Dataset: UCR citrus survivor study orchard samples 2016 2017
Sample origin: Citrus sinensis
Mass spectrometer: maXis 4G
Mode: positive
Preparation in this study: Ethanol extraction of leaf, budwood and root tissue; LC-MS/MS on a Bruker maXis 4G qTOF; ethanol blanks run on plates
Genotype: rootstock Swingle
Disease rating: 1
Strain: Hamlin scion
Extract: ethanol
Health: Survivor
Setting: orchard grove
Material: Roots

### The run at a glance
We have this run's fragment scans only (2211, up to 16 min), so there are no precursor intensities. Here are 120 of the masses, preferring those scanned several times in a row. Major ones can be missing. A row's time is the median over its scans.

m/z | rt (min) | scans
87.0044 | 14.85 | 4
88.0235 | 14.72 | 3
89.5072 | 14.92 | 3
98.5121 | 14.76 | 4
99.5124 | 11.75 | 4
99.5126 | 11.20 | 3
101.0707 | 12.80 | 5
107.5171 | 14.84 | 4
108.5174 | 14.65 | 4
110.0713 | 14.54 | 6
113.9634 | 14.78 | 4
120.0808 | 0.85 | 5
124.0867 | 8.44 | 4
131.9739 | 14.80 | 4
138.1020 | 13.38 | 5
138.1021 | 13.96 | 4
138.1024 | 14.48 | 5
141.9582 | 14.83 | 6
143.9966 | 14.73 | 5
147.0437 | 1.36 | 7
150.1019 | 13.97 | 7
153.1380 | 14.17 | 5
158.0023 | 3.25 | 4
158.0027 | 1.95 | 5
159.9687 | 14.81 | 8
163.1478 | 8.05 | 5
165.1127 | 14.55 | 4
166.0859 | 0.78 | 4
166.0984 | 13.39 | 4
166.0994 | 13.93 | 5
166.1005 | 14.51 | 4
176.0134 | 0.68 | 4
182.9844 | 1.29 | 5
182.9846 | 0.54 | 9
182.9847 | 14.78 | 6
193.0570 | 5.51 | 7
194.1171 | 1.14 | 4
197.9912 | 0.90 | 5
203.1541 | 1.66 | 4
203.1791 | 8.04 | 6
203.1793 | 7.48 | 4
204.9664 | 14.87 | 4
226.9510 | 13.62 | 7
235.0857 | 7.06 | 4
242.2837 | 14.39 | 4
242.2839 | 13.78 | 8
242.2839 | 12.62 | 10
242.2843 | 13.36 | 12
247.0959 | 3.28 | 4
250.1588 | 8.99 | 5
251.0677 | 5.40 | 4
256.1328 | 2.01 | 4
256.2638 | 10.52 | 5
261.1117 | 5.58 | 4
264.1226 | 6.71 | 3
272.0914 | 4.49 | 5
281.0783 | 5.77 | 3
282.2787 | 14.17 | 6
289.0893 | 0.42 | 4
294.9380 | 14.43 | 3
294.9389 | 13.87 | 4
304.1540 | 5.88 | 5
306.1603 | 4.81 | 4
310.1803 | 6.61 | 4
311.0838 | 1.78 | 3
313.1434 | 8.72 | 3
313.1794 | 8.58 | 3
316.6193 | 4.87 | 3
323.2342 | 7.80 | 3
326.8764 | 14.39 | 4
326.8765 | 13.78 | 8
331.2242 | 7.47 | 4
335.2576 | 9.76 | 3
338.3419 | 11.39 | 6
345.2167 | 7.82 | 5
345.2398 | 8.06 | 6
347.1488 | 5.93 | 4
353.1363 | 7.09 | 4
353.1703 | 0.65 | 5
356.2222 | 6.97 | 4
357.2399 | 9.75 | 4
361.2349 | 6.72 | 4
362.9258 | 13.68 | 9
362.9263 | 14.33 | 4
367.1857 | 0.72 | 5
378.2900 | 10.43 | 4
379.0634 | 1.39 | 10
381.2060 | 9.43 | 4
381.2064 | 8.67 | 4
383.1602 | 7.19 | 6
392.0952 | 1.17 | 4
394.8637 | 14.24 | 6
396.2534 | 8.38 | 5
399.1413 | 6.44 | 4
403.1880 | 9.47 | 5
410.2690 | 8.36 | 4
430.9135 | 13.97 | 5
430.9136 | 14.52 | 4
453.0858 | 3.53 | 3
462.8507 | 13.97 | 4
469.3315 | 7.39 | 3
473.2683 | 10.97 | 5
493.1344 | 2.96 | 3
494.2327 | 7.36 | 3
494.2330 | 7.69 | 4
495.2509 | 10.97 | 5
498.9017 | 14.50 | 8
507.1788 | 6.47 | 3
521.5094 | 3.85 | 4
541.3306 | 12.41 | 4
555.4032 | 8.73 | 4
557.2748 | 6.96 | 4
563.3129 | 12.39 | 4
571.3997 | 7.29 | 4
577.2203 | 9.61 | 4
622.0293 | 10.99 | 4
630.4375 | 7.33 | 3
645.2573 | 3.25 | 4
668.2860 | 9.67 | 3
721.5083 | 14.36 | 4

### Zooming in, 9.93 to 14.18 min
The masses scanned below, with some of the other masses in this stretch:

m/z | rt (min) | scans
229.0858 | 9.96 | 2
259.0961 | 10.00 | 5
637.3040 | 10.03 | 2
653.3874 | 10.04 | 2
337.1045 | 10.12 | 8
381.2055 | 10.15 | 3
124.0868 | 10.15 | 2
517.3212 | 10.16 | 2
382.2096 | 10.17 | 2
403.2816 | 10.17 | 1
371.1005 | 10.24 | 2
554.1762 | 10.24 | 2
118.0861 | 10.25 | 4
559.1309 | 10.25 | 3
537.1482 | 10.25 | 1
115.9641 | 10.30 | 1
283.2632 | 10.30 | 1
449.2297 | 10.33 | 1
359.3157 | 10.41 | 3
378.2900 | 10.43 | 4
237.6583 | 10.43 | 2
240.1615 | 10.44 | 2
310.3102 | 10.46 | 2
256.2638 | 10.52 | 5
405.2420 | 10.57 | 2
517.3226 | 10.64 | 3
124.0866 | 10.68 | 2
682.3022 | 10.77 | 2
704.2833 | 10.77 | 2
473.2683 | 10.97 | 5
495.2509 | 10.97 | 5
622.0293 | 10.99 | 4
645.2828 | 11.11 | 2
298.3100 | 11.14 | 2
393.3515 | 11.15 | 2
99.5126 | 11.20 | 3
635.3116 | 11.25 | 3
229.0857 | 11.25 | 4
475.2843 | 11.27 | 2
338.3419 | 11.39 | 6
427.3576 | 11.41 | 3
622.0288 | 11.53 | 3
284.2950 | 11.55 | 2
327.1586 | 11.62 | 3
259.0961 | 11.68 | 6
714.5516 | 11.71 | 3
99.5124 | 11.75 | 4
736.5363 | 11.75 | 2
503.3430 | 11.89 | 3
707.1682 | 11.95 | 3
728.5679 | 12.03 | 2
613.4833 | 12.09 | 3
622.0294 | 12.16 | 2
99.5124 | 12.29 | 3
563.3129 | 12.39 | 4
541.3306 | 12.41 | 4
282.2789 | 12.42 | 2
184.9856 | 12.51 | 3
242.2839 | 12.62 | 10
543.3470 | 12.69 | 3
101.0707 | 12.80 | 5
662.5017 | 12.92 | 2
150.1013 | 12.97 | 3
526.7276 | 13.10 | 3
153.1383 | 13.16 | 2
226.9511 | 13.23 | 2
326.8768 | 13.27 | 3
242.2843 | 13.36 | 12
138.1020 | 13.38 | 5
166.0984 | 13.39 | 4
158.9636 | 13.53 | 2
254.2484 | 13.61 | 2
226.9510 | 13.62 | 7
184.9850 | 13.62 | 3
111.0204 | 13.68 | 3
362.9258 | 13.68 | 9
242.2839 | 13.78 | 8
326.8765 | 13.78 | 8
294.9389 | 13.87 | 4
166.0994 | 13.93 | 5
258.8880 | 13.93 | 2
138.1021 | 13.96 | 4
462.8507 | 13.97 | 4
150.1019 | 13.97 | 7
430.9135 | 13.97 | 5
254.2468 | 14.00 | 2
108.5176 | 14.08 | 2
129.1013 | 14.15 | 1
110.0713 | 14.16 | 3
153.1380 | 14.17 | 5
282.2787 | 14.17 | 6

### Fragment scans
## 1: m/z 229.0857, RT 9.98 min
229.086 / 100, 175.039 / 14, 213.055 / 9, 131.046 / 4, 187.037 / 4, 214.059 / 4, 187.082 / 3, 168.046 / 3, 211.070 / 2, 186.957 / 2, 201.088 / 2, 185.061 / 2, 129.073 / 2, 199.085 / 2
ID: Composition C14H13O3+; not identified further.

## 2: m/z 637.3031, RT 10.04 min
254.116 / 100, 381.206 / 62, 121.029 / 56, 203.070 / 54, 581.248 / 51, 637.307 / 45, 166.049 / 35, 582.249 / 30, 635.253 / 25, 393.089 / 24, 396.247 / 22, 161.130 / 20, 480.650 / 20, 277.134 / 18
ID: Best ion formula, uncertain: C23H46N6NaO13+. This scan alone may not settle the call.
Chance of each structure for C23H46N6O13 [M+Na]+: 0.18 Neomycin, NCC1OC(OC2C(CO)OC(OC3C(O)C(N)CC(N)C3OC3OC(CN)C(O)C(O)C3N)C2O)C(N)C(O)C1O | 0.82 none of these
Peak formulas, by exact mass: 637.307 C23H46N6NaO13+ precursor | 393.089 C10H18N4NaO11+ | 277.134 C18H17N2O+ | 203.070 C12H11O3+ | 121.029 C7H5O2+

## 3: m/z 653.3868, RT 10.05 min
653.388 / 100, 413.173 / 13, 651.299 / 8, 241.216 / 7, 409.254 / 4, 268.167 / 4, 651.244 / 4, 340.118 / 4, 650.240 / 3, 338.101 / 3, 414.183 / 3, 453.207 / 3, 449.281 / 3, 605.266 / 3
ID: Composition C33H58NaO11+; not identified further. This scan alone may not settle the call.

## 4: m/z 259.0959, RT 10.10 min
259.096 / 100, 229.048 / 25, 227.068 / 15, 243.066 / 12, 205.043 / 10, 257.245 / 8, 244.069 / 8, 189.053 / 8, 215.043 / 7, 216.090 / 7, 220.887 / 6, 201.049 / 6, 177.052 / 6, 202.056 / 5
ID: Composition C15H15O4+; not identified further.

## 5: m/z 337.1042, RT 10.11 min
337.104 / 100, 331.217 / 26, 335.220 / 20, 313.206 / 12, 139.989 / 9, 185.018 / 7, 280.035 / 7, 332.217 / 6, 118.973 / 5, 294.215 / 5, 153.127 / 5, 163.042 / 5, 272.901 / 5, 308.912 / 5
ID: Best ion formula, uncertain: C18H18NaO5+.

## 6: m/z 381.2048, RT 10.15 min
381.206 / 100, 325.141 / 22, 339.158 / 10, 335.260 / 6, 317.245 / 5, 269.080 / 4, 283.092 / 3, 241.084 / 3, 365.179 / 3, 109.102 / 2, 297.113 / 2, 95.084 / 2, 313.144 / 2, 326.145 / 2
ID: [M+H]+ of C24H28O4; a weak lead is Clausarin, C=CC(C)(C)c1cc2c(O)c3c(c(C(C)(C)C=C)c2oc1=O)OC(C)(C)C=C3 or something close to it.
Chance of each structure for C24H28O4 [M+H]+: 0.43 Clausarin, C=CC(C)(C)c1cc2c(O)c3c(c(C(C)(C)C=C)c2oc1=O)OC(C)(C)C=C3 | 0.57 none of these
Peak formulas, by exact mass: 381.206 C24H29O4+ precursor | 339.158 C21H23O4+ loss of C3H6 | 325.141 C20H21O4+ loss of C4H8 | 313.144 C19H21O4+ loss of C5H8 | 297.113 C18H17O4+ loss of C6H12 | 269.080 C16H13O4+ loss of C8H16 | 241.084 C15H13O3+ loss of C9H16O | 109.102 C8H13+ | 95.084 C7H11+

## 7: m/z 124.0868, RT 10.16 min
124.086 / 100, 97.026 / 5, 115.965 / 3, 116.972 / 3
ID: Composition C6H10N3+; not identified further. This scan alone may not settle the call.

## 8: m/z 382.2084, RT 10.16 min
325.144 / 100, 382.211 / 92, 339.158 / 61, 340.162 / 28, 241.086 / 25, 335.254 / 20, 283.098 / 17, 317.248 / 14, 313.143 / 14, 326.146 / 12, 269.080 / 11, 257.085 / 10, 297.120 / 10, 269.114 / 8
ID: [M+H]+ of C24H28O4; best candidate, uncertain: Clausarin, C=CC(C)(C)c1cc2c(O)c3c(c(C(C)(C)C=C)c2oc1=O)OC(C)(C)C=C3. The selected precursor is its M+1 isotope peak.

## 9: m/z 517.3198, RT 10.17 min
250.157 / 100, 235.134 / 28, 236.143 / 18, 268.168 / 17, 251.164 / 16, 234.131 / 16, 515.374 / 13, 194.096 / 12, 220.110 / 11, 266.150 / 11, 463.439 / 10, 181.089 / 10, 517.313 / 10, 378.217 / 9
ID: Likely formula C36H40N2O ([M+H]+, ion C36H41N2O+). This scan alone may not settle the call.
Peak formulas, by exact mass: 268.168 C18H22NO+ | 250.157 C18H20N+ | 236.143 C17H18N+ | 220.110 C16H14N+ | 194.096 C14H12N+

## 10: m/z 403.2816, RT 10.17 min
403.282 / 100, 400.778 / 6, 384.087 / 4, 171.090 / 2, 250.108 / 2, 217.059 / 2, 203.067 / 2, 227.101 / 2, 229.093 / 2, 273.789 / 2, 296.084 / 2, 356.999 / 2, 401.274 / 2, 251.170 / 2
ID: Best ion formula, uncertain: C23H40NaO4+. This ion alone may not settle the call.

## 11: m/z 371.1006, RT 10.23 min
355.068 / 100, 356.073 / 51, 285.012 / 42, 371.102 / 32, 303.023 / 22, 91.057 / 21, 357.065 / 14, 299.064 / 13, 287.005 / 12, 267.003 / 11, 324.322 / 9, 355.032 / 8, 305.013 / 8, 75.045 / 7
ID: Likely siloxane background ion.

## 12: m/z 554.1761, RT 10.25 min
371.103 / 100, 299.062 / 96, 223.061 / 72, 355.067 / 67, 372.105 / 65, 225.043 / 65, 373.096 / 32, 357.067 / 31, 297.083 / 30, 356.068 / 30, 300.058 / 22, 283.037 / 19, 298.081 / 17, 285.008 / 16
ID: Likely siloxane background ion.

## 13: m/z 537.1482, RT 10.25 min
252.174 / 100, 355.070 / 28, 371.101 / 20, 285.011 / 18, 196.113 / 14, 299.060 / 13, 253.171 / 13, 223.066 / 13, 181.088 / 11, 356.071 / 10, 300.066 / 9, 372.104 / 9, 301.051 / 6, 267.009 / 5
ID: Likely siloxane background ion.

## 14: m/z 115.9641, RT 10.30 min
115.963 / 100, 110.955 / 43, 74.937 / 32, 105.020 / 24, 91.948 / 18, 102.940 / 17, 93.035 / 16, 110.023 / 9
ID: Likely inorganic or metal-containing ion.

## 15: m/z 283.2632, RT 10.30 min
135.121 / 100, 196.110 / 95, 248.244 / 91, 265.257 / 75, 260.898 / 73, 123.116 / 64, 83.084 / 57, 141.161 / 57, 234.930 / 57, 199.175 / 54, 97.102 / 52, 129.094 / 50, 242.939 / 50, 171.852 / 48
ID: Best ion formula, uncertain: C18H35O2+. Much of the strong signal is not assigned to this ion.

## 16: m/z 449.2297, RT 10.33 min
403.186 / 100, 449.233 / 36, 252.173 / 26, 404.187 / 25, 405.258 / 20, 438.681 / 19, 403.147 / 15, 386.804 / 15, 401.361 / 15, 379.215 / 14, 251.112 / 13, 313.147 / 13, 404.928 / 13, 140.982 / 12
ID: Best ion formula, uncertain: C26H34NaO5+. This scan alone may not settle the call. Much of the strong signal is not assigned to this ion.

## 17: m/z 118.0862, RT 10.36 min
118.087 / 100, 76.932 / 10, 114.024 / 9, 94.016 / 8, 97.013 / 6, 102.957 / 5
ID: Best ion formula, uncertain: C5H12NO2+.

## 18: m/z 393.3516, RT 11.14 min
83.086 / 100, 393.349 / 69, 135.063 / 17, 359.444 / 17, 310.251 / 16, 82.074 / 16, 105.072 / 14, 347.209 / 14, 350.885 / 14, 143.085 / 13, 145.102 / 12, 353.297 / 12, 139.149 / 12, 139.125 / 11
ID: Small ions: 145.102 C11H13+, 143.085 C11H11+, 139.149 C10H19+, 83.086 C6H11+.

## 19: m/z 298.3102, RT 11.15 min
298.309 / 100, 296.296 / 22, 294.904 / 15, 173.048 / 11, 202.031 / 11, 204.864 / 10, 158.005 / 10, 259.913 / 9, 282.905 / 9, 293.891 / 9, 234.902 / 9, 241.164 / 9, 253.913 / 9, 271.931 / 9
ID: Best ion formula, uncertain: C19H40NO+.

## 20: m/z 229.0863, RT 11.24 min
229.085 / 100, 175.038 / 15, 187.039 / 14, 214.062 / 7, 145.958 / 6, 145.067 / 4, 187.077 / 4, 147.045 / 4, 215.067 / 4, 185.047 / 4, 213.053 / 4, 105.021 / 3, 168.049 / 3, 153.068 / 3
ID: Likely formula C14H12O3 ([M+H]+, ion C14H13O3+).

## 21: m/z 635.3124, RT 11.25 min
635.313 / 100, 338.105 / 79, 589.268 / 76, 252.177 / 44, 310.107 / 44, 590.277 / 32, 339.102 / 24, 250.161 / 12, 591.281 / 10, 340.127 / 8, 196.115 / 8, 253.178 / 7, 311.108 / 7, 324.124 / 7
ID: Precursor loses C2H6O to 589.268.

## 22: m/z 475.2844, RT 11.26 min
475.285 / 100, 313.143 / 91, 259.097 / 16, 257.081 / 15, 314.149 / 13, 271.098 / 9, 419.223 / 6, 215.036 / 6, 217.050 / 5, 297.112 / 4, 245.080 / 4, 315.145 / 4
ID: Tentative formulas, best first: C23H43N2O6S+, score 0.12.

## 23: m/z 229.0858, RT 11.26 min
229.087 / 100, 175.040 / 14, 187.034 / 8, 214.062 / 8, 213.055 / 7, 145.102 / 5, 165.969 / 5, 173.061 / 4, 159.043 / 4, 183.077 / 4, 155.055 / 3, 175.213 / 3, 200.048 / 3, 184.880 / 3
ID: Likely formula C14H12O3 ([M+H]+, ion C14H13O3+).

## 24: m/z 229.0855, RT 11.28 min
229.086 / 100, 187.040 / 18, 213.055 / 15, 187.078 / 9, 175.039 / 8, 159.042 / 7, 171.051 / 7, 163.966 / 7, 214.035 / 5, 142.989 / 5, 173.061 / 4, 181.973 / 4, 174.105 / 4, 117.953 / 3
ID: Likely formula C14H12O3 ([M+H]+, ion C14H13O3+).

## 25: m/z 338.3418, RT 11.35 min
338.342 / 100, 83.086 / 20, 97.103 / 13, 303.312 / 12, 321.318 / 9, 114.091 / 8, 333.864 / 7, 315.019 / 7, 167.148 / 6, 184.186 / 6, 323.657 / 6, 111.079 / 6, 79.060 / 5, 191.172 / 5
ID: Best ion formula, uncertain: C22H44NO+.

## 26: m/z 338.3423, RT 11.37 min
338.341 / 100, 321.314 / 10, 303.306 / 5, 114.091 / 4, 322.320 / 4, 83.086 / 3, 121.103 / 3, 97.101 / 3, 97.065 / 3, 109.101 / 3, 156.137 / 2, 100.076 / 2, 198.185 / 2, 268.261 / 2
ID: Tentatively the lipid FA 22:1 amide (C22H43NO, [M+H]+).
Peak formulas, by exact mass: 338.341 C22H44NO+ precursor | 321.314 C22H41O+ loss of NH3 | 303.306 C22H39+ loss of H2O + NH3 | 268.261 C17H34NO+ loss of C5H10 | 198.185 C12H24NO+ loss of C10H20 | 156.137 C9H18NO+ loss of C13H26 | 114.091 C6H12NO+ | 109.101 C8H13+ | 100.076 C5H10NO+ | 97.101 C7H13+ | 97.065 C6H9O+ | 83.086 C6H11+

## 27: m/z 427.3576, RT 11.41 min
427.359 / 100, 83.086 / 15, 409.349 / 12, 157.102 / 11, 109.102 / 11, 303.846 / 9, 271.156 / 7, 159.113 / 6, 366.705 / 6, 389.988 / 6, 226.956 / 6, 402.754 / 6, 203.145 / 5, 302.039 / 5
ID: Composition C29H47O2+; not identified further.

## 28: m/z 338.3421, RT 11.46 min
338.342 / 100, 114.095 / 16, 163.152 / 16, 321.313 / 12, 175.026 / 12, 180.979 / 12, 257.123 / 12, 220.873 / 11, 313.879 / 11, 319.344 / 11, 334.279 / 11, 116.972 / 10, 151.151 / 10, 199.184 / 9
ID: Best ion formula, uncertain: C22H44NO+. This scan alone may not settle the call.

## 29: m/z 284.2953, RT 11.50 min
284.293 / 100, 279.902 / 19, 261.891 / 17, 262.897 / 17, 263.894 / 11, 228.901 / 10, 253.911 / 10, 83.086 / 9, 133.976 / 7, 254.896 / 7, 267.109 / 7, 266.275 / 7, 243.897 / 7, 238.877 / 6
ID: Best ion formula, uncertain: C18H38NO+.

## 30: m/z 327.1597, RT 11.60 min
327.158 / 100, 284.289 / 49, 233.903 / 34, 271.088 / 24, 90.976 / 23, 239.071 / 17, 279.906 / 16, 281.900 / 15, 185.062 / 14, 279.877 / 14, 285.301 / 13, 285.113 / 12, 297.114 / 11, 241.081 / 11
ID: Best ion formula, uncertain: C20H23O4+. Much of the strong signal is not assigned to this ion.

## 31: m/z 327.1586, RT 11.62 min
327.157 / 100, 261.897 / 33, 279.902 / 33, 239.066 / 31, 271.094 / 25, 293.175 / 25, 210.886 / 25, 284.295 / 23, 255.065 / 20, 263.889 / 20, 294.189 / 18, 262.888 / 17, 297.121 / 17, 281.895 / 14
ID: Best ion formula, uncertain: C20H23O4+. This scan alone may not settle the call. Much of the strong signal is not assigned to this ion.

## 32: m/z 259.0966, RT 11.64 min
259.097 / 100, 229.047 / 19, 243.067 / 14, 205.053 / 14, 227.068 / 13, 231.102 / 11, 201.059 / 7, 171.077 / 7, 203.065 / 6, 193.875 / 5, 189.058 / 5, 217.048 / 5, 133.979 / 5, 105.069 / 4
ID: Composition C15H15O4+; not identified further.

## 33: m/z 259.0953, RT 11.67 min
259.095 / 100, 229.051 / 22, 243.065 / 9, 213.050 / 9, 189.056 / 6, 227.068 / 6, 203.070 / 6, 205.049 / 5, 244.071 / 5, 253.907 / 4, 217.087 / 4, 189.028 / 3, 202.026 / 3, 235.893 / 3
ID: Best ion formula, uncertain: C15H15O4+.
Chance of each structure for C15H14O4 [M+H]+: 0.09 5-Methoxyseselin, COc1cc2c(c3oc(=O)ccc13)C=CC(C)(C)O2 | 0.05 Xanthoxyletin, COc1c2c(cc3oc(=O)ccc13)OC(C)(C)C=C2 | 0.03 Alloxanthoxyletin, COc1cc2oc(=O)ccc2c2c1C=CC(C)(C)O2 | 0.83 none of these
Peak formulas, by exact mass: 259.095 C15H15O4+ precursor | 243.065 C14H11O4+ loss of CH4 | 229.051 C13H9O4+ loss of C2H6 | 227.068 C14H11O3+ loss of CH4O | 217.087 C13H13O3+ loss of C2H2O | 205.049 C11H9O4+ loss of C4H6 | 203.070 C12H11O3+ loss of C3H4O | 189.056 C11H9O3+ loss of C4H6O

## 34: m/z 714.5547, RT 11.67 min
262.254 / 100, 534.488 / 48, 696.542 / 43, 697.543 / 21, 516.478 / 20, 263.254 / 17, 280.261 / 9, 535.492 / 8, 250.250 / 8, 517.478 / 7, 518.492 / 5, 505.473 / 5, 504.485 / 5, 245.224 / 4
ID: Tentatively the lipid HexCer 34:2;O3 (C40H75NO9, [M+H]+).
Peak formulas, by exact mass: 696.542 C40H74NO8+ loss of H2O | 534.488 C34H64NO3+ loss of C6H12O6 | 518.492 C34H64NO2+ loss of C6H12O7 | 516.478 C34H62NO2+ loss of C6H14O7 | 505.473 C37H61+ | 280.261 C18H34NO+ | 262.254 C18H32N+

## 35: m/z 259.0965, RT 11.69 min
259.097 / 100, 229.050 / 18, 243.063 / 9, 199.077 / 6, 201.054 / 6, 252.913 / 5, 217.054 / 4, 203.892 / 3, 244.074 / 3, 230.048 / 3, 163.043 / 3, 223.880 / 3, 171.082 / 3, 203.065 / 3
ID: Likely formula C15H14O4 ([M+H]+, ion C15H15O4+).

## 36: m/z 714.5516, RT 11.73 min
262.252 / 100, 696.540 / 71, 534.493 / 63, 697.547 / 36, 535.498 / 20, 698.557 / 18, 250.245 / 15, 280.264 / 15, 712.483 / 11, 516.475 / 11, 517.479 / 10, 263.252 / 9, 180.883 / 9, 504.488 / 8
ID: Tentatively the lipid HexCer 34:2;O3 (C40H75NO9, [M+H]+).
Peak formulas, by exact mass: 696.540 C40H74NO8+ loss of H2O | 516.475 C34H62NO2+ loss of C6H14O7 | 280.264 C18H34NO+ | 262.252 C18H32N+

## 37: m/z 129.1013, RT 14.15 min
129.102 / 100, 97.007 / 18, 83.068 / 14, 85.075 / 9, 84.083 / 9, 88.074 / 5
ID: Best ion formula, uncertain: C6H13N2O+. This scan alone may not settle the call.

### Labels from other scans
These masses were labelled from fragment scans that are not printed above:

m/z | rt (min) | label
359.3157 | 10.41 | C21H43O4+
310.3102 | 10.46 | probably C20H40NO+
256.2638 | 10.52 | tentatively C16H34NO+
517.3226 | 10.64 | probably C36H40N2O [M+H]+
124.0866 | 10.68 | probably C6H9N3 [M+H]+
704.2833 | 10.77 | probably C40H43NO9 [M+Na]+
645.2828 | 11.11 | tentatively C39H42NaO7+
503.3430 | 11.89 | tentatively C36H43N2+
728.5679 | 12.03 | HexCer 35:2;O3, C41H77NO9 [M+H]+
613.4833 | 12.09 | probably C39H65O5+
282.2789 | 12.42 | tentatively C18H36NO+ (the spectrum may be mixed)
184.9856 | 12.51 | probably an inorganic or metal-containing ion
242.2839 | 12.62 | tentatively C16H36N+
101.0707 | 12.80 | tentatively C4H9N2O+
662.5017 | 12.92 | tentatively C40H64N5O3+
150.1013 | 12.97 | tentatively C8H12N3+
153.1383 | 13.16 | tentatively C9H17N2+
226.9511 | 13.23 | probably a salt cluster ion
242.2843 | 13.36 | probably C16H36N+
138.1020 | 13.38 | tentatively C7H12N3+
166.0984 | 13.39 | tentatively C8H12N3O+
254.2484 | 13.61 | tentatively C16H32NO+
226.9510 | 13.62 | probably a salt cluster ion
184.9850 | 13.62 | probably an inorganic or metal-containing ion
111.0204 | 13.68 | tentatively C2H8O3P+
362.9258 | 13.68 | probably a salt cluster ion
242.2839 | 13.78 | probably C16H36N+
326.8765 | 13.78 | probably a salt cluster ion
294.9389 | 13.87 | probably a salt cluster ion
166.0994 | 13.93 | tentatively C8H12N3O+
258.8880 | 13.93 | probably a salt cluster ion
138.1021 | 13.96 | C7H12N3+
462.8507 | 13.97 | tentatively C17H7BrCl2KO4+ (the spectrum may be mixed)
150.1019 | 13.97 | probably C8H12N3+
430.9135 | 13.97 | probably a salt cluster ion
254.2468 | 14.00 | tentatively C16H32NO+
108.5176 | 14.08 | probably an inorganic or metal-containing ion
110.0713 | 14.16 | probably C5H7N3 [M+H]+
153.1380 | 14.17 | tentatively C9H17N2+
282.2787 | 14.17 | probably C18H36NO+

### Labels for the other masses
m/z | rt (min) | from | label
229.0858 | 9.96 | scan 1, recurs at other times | probably C14H13O3+ (perhaps background, or a peak's tail)
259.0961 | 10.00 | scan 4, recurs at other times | probably C15H15O4+ (perhaps background, or a peak's tail)
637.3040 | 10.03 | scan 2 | tentatively C23H46N6NaO13+
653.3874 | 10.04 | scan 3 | probably C33H58NaO11+
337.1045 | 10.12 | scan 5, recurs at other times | tentatively C18H18NaO5+ (perhaps background, or a peak's tail)
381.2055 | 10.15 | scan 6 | tentatively Clausarin or an isomer, C24H28O4 [M+H]+
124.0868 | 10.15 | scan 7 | probably C6H10N3+
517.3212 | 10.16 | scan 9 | probably C36H40N2O [M+H]+
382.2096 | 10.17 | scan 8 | perhaps an isotope peak of C24H29O4+
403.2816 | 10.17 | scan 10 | tentatively C23H40NaO4+
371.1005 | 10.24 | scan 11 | probably a siloxane background ion
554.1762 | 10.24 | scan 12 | probably a siloxane background ion
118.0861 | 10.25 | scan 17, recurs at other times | tentatively C5H12NO2+ (perhaps background, or a peak's tail)
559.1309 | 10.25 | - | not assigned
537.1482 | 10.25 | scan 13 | probably a siloxane background ion
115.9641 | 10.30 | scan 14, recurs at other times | probably an inorganic or metal-containing ion (perhaps background, or a peak's tail)
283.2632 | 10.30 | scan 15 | tentatively C18H35O2+ (the spectrum may be mixed)
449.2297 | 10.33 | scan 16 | tentatively C26H34NaO5+ (the spectrum may be mixed)
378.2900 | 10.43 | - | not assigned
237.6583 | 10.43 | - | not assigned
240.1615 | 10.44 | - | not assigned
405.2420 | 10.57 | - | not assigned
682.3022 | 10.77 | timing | probably [M+H]+ of the molecule that gives 704.2833 (C40H43NO9)
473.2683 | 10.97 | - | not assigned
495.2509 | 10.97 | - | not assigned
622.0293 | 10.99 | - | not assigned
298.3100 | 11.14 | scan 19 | tentatively C19H40NO+
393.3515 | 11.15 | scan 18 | not assigned
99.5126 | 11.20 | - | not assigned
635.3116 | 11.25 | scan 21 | not assigned
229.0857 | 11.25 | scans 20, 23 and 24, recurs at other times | probably C14H12O3 [M+H]+ (perhaps background, or a peak's tail)
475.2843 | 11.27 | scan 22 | not assigned
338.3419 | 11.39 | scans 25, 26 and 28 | tentatively FA 22:1 amide, C22H43NO [M+H]+, usually a lab contaminant
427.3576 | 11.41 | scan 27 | probably C29H47O2+
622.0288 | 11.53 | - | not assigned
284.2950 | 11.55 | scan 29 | tentatively C18H38NO+
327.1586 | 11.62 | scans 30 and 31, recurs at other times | tentatively C20H23O4+ (the spectrum may be mixed) (perhaps background, or a peak's tail)
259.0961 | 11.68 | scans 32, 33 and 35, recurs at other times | probably C15H14O4 [M+H]+ (perhaps background, or a peak's tail)
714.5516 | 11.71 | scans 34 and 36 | tentatively HexCer 34:2;O3, C40H75NO9 [M+H]+
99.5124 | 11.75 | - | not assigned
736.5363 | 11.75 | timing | probably [M+Na]+ of the molecule that gives 714.5516 (tentatively HexCer 34:2;O3)
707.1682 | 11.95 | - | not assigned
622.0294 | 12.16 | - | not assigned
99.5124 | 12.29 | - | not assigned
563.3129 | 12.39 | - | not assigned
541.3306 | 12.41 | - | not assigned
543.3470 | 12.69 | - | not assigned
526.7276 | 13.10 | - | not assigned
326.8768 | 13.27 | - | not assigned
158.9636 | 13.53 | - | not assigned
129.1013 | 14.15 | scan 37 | tentatively C6H13N2O+

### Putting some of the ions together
- At 10.77 min, 2 masses probably come from one molecule, C40H43NO9: 704.2833 [M+Na]+ and 682.3022 [M+H]+.
- At 11.71 min, 2 masses probably come from one molecule, tentatively HexCer 34:2;O3 (C40H75NO9): 714.5516 [M+H]+ and 736.5363 [M+Na]+.